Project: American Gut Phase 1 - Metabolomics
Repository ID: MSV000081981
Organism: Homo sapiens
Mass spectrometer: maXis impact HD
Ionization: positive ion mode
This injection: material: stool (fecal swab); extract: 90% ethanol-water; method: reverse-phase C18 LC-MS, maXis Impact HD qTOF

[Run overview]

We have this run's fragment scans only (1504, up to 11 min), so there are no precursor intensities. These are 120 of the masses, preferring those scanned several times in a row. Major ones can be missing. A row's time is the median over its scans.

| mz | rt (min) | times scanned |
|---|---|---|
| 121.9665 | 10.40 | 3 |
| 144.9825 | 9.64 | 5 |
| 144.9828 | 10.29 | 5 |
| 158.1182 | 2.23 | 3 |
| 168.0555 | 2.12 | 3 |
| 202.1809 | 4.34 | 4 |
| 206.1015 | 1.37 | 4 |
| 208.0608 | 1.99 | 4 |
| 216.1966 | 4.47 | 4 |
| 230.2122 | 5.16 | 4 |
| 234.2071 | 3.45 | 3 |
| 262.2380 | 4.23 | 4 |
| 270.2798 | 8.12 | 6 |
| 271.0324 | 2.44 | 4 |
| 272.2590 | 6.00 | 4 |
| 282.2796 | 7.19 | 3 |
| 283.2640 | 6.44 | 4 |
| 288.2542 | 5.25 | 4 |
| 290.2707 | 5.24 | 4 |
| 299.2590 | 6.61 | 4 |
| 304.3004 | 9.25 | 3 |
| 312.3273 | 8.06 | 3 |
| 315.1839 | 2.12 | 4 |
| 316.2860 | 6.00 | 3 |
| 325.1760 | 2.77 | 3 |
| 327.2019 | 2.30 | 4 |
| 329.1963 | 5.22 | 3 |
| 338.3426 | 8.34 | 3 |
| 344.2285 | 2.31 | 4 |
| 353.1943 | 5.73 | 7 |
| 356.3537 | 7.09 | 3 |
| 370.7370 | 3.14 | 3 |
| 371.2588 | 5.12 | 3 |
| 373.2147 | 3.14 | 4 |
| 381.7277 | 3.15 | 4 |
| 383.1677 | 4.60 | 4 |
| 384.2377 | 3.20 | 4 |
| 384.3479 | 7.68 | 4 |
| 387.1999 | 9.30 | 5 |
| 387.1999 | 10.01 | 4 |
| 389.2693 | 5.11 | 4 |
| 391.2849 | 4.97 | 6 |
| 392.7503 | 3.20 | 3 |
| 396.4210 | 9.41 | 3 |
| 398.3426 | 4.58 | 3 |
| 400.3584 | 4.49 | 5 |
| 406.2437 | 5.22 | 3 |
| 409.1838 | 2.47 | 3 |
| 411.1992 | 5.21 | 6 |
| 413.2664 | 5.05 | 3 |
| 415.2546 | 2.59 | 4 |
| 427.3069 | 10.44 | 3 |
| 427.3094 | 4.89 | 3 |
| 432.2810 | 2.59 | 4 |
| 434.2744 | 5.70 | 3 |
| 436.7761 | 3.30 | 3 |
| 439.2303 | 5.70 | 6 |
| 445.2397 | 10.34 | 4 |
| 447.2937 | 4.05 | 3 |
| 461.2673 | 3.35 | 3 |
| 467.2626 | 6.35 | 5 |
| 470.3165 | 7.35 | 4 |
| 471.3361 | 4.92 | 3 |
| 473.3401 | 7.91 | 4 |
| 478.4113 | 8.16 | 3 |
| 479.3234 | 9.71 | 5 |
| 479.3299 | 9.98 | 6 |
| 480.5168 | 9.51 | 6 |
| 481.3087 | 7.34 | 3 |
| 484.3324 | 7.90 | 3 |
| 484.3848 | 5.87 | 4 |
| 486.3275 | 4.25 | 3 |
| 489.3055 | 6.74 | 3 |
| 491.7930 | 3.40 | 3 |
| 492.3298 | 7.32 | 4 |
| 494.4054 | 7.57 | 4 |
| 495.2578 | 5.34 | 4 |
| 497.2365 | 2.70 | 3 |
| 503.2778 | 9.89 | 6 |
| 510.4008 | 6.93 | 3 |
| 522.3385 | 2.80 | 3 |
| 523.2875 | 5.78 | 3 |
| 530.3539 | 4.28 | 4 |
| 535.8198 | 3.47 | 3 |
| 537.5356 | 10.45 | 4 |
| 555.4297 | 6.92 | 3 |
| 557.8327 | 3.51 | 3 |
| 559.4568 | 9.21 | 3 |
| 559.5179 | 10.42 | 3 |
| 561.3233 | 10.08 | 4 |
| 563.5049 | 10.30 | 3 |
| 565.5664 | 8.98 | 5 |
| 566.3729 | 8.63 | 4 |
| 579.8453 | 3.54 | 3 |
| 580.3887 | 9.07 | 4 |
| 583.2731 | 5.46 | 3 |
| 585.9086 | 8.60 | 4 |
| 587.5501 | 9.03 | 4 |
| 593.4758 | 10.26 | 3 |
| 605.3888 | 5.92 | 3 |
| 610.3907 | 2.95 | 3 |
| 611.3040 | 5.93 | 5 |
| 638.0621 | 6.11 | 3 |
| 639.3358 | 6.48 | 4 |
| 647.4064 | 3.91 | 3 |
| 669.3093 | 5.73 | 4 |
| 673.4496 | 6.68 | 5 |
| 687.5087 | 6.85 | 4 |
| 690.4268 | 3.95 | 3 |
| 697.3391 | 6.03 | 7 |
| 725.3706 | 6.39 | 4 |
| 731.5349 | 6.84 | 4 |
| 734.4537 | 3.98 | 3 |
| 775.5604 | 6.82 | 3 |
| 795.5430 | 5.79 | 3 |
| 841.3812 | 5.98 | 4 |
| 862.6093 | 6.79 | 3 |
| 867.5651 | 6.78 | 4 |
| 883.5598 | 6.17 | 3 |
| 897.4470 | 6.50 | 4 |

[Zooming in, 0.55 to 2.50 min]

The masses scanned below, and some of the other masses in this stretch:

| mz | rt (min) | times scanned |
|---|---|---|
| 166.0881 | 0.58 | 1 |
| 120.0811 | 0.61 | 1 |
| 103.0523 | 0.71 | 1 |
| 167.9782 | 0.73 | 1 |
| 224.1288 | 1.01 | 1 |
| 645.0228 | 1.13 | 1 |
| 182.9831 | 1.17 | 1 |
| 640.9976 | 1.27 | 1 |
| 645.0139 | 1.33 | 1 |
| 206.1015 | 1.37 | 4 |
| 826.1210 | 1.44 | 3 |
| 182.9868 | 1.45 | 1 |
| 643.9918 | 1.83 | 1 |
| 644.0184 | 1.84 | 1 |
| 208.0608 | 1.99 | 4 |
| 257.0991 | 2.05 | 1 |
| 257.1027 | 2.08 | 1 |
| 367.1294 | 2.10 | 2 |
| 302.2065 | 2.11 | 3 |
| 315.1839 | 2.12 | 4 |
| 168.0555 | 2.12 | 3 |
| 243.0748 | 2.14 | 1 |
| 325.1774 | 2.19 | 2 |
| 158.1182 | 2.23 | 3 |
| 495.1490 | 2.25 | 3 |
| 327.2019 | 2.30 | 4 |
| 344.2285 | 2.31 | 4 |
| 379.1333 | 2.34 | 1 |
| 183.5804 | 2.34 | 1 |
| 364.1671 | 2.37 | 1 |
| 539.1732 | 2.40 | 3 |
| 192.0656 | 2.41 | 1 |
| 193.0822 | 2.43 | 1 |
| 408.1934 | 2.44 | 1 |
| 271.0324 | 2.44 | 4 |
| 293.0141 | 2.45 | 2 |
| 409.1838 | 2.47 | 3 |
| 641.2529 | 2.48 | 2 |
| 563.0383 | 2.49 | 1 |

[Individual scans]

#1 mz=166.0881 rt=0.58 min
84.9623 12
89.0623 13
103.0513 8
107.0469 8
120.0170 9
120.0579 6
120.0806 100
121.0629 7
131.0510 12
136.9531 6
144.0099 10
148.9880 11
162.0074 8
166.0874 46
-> Neutral losses: H2O + NH3 to 131.0510. No formula scored well. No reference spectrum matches.

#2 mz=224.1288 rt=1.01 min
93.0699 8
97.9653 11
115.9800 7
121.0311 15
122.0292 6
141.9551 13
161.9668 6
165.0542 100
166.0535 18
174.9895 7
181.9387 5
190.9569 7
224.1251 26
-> Ion formula C12H18NO3+; adduct and structure open. A better scan would help confirm this.
Peak formulas, by exact mass:
  93.0699 C7H9+
  165.0542 C9H9O3+ (loss of C3H9N)
  224.1251 C12H18NO3+ (precursor)

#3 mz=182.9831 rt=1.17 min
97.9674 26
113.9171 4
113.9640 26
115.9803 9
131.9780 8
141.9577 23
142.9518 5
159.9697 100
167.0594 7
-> Reads as inorganic or metal-containing ion.

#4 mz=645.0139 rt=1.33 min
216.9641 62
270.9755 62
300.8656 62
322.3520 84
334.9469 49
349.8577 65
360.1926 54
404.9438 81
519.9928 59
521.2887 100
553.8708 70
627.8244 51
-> Reads as inorganic or metal-containing ion.

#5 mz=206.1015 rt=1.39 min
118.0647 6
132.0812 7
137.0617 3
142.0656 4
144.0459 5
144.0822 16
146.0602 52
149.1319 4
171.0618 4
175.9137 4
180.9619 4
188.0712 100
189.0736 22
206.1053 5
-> Fragments with one fitting formula: 132.0812 C9H10N+. No formula scored well. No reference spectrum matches.

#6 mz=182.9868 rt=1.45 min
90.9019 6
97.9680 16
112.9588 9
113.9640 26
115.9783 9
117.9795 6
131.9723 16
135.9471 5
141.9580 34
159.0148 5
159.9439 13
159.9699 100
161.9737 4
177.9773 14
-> Reads as inorganic or metal-containing ion.

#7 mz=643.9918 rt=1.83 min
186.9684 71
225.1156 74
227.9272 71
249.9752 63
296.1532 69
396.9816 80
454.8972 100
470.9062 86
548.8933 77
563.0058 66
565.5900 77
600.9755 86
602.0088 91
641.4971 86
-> Reads as inorganic or metal-containing ion.

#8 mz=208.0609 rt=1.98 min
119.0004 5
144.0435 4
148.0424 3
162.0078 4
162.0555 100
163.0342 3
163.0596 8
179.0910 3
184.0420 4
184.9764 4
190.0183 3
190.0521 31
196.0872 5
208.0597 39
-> Ion C10H10NO4+, likely [M+H]+ of C10H9NO4; structure open. A better scan would help confirm this.
Peak formulas, by exact mass:
  162.0555 C9H8NO2+ (loss of CH2O2)
  208.0597 C10H10NO4+ (precursor)

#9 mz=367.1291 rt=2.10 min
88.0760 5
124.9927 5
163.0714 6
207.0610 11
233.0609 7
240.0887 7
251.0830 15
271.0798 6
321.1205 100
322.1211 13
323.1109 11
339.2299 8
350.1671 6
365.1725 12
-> Tentative composition C20H19N2O5+. A better scan would help confirm this.

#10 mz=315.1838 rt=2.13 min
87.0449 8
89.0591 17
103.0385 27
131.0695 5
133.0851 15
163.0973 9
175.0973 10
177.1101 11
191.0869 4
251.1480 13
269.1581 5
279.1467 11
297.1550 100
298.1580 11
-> Probably not a sample metabolite as such: magnesium adduct ion, MgC15H31O3S+.

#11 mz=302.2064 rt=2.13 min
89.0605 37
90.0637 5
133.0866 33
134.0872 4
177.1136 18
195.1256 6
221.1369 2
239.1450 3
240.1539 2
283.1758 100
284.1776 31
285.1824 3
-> Probably not a sample metabolite as such: magnesium adduct ion, MgC16H31O2Na+.

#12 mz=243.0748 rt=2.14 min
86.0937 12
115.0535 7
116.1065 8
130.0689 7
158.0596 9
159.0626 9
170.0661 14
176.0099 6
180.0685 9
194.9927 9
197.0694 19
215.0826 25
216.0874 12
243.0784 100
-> Neutral losses: CH2O2 to 197.0694. Fragments with one fitting formula: 115.0535 C9H7+. No formula scored well. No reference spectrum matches.

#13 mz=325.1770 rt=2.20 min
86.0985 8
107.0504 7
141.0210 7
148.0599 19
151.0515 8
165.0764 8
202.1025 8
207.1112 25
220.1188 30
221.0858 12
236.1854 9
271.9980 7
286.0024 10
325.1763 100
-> Tentative composition C16H25N2O5+. A better scan would help confirm this.

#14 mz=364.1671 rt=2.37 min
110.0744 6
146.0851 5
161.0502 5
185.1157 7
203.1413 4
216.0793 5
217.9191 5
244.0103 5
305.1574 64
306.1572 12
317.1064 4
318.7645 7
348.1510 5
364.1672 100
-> Tentative composition C21H22N3O3+. A better scan would help confirm this.

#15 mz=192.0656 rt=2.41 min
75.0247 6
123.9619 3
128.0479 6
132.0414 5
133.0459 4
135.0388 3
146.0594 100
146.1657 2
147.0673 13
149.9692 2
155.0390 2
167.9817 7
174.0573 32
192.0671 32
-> [M+H]+ of C10H9NO3; best candidate, uncertain: (2-oxo-2,3-dihydro-1H-indol-3-yl)acetic acid, O=C(O)CC1C(O)=Nc2ccccc21. A better scan would help confirm this.
Peak formulas, by exact mass:
  146.0594 C9H8NO+ (loss of CH2O2)
  147.0673 C9H9NO+•
  192.0671 C10H10NO3+ (precursor)
Chance of each structure for C10H9NO3 [M+H]+:
  0.56 (2-oxo-2,3-dihydro-1H-indol-3-yl)acetic acid, O=C(O)CC1C(O)=Nc2ccccc21
  0.04 5-hydroxyindole-3-acetic acid, O=C(O)Cc1c[nH]c2ccc(O)cc12
  0.40 something else

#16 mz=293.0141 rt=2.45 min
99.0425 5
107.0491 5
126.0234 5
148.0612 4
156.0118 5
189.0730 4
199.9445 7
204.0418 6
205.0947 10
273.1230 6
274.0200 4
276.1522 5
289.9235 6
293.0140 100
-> Tentative composition C9H10N4NaO2S2+. A better scan would help confirm this.

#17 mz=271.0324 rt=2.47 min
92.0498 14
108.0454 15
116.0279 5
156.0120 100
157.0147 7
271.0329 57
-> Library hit: sulfamethizole; C9H10N4O2S2; [M+H]+; Nc1ccc(S(=O)(=O)Nc2nnc(C)s2)cc1.
Peak formulas, by exact mass:
  92.0498 C6H6N+ from *c1ccc(N)cc1
  116.0279 C3H6N3S+
  156.0120 C6H6NO2S+ from *S(=O)(=O)c1ccc(N)cc1
  271.0329 C9H11N4O2S2+ (precursor)

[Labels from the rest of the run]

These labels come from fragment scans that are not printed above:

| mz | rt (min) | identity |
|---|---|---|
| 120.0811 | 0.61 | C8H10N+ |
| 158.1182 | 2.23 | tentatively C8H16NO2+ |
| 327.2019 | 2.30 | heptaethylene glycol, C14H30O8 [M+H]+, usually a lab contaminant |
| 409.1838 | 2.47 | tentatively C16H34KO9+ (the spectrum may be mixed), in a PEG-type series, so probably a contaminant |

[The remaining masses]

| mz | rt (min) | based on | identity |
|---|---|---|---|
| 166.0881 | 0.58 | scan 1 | unassigned |
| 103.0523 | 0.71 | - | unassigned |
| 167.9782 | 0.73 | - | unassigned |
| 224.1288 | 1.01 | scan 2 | probably C12H18NO3+ |
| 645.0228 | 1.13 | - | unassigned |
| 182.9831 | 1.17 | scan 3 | probably an inorganic or metal-containing ion |
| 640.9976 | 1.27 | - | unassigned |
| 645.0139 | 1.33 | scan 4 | probably an inorganic or metal-containing ion |
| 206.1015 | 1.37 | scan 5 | unassigned |
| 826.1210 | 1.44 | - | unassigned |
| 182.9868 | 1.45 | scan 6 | probably an inorganic or metal-containing ion |
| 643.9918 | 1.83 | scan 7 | probably an inorganic or metal-containing ion |
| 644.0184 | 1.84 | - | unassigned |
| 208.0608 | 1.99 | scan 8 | probably C10H9NO4 [M+H]+ |
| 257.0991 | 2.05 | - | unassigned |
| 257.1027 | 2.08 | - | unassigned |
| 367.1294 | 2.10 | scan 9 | tentatively C20H19N2O5+ |
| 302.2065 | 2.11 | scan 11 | probably a magnesium adduct ion |
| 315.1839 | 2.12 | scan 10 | probably a magnesium adduct ion |
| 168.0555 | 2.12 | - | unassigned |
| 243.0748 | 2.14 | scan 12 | unassigned |
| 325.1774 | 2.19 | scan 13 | tentatively C16H25N2O5+ |
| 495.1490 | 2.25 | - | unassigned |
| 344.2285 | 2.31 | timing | probably [M+NH4]+ of the molecule that gives 327.2019 (heptaethylene glycol), usually a lab contaminant |
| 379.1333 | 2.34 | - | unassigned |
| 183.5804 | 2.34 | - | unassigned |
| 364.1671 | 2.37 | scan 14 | tentatively C21H22N3O3+ |
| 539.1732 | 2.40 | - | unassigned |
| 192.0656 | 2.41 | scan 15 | tentatively (2-oxo-2,3-dihydro-1H-indol-3-yl)acetic acid, C10H9NO3 [M+H]+ |
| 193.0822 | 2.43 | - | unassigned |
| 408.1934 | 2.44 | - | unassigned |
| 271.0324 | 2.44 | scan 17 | putatively sulfamethizole, C9H10N4O2S2 [M+H]+, often an added standard |
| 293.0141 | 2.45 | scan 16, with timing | probably [M+Na]+ of the molecule that gives 271.0324 (putatively sulfamethizole), often an added standard |
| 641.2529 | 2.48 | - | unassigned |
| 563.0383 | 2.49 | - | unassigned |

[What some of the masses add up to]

- At 2.30 min, 2 masses probably come from one molecule, heptaethylene glycol (C14H30O8), usually a lab contaminant: 327.2019 [M+H]+ and 344.2285 [M+NH4]+.
- At 2.44 min, 2 masses probably come from one molecule, putatively sulfamethizole (C9H10N4O2S2), often an added standard: 271.0324 [M+H]+ and 293.0141 [M+Na]+.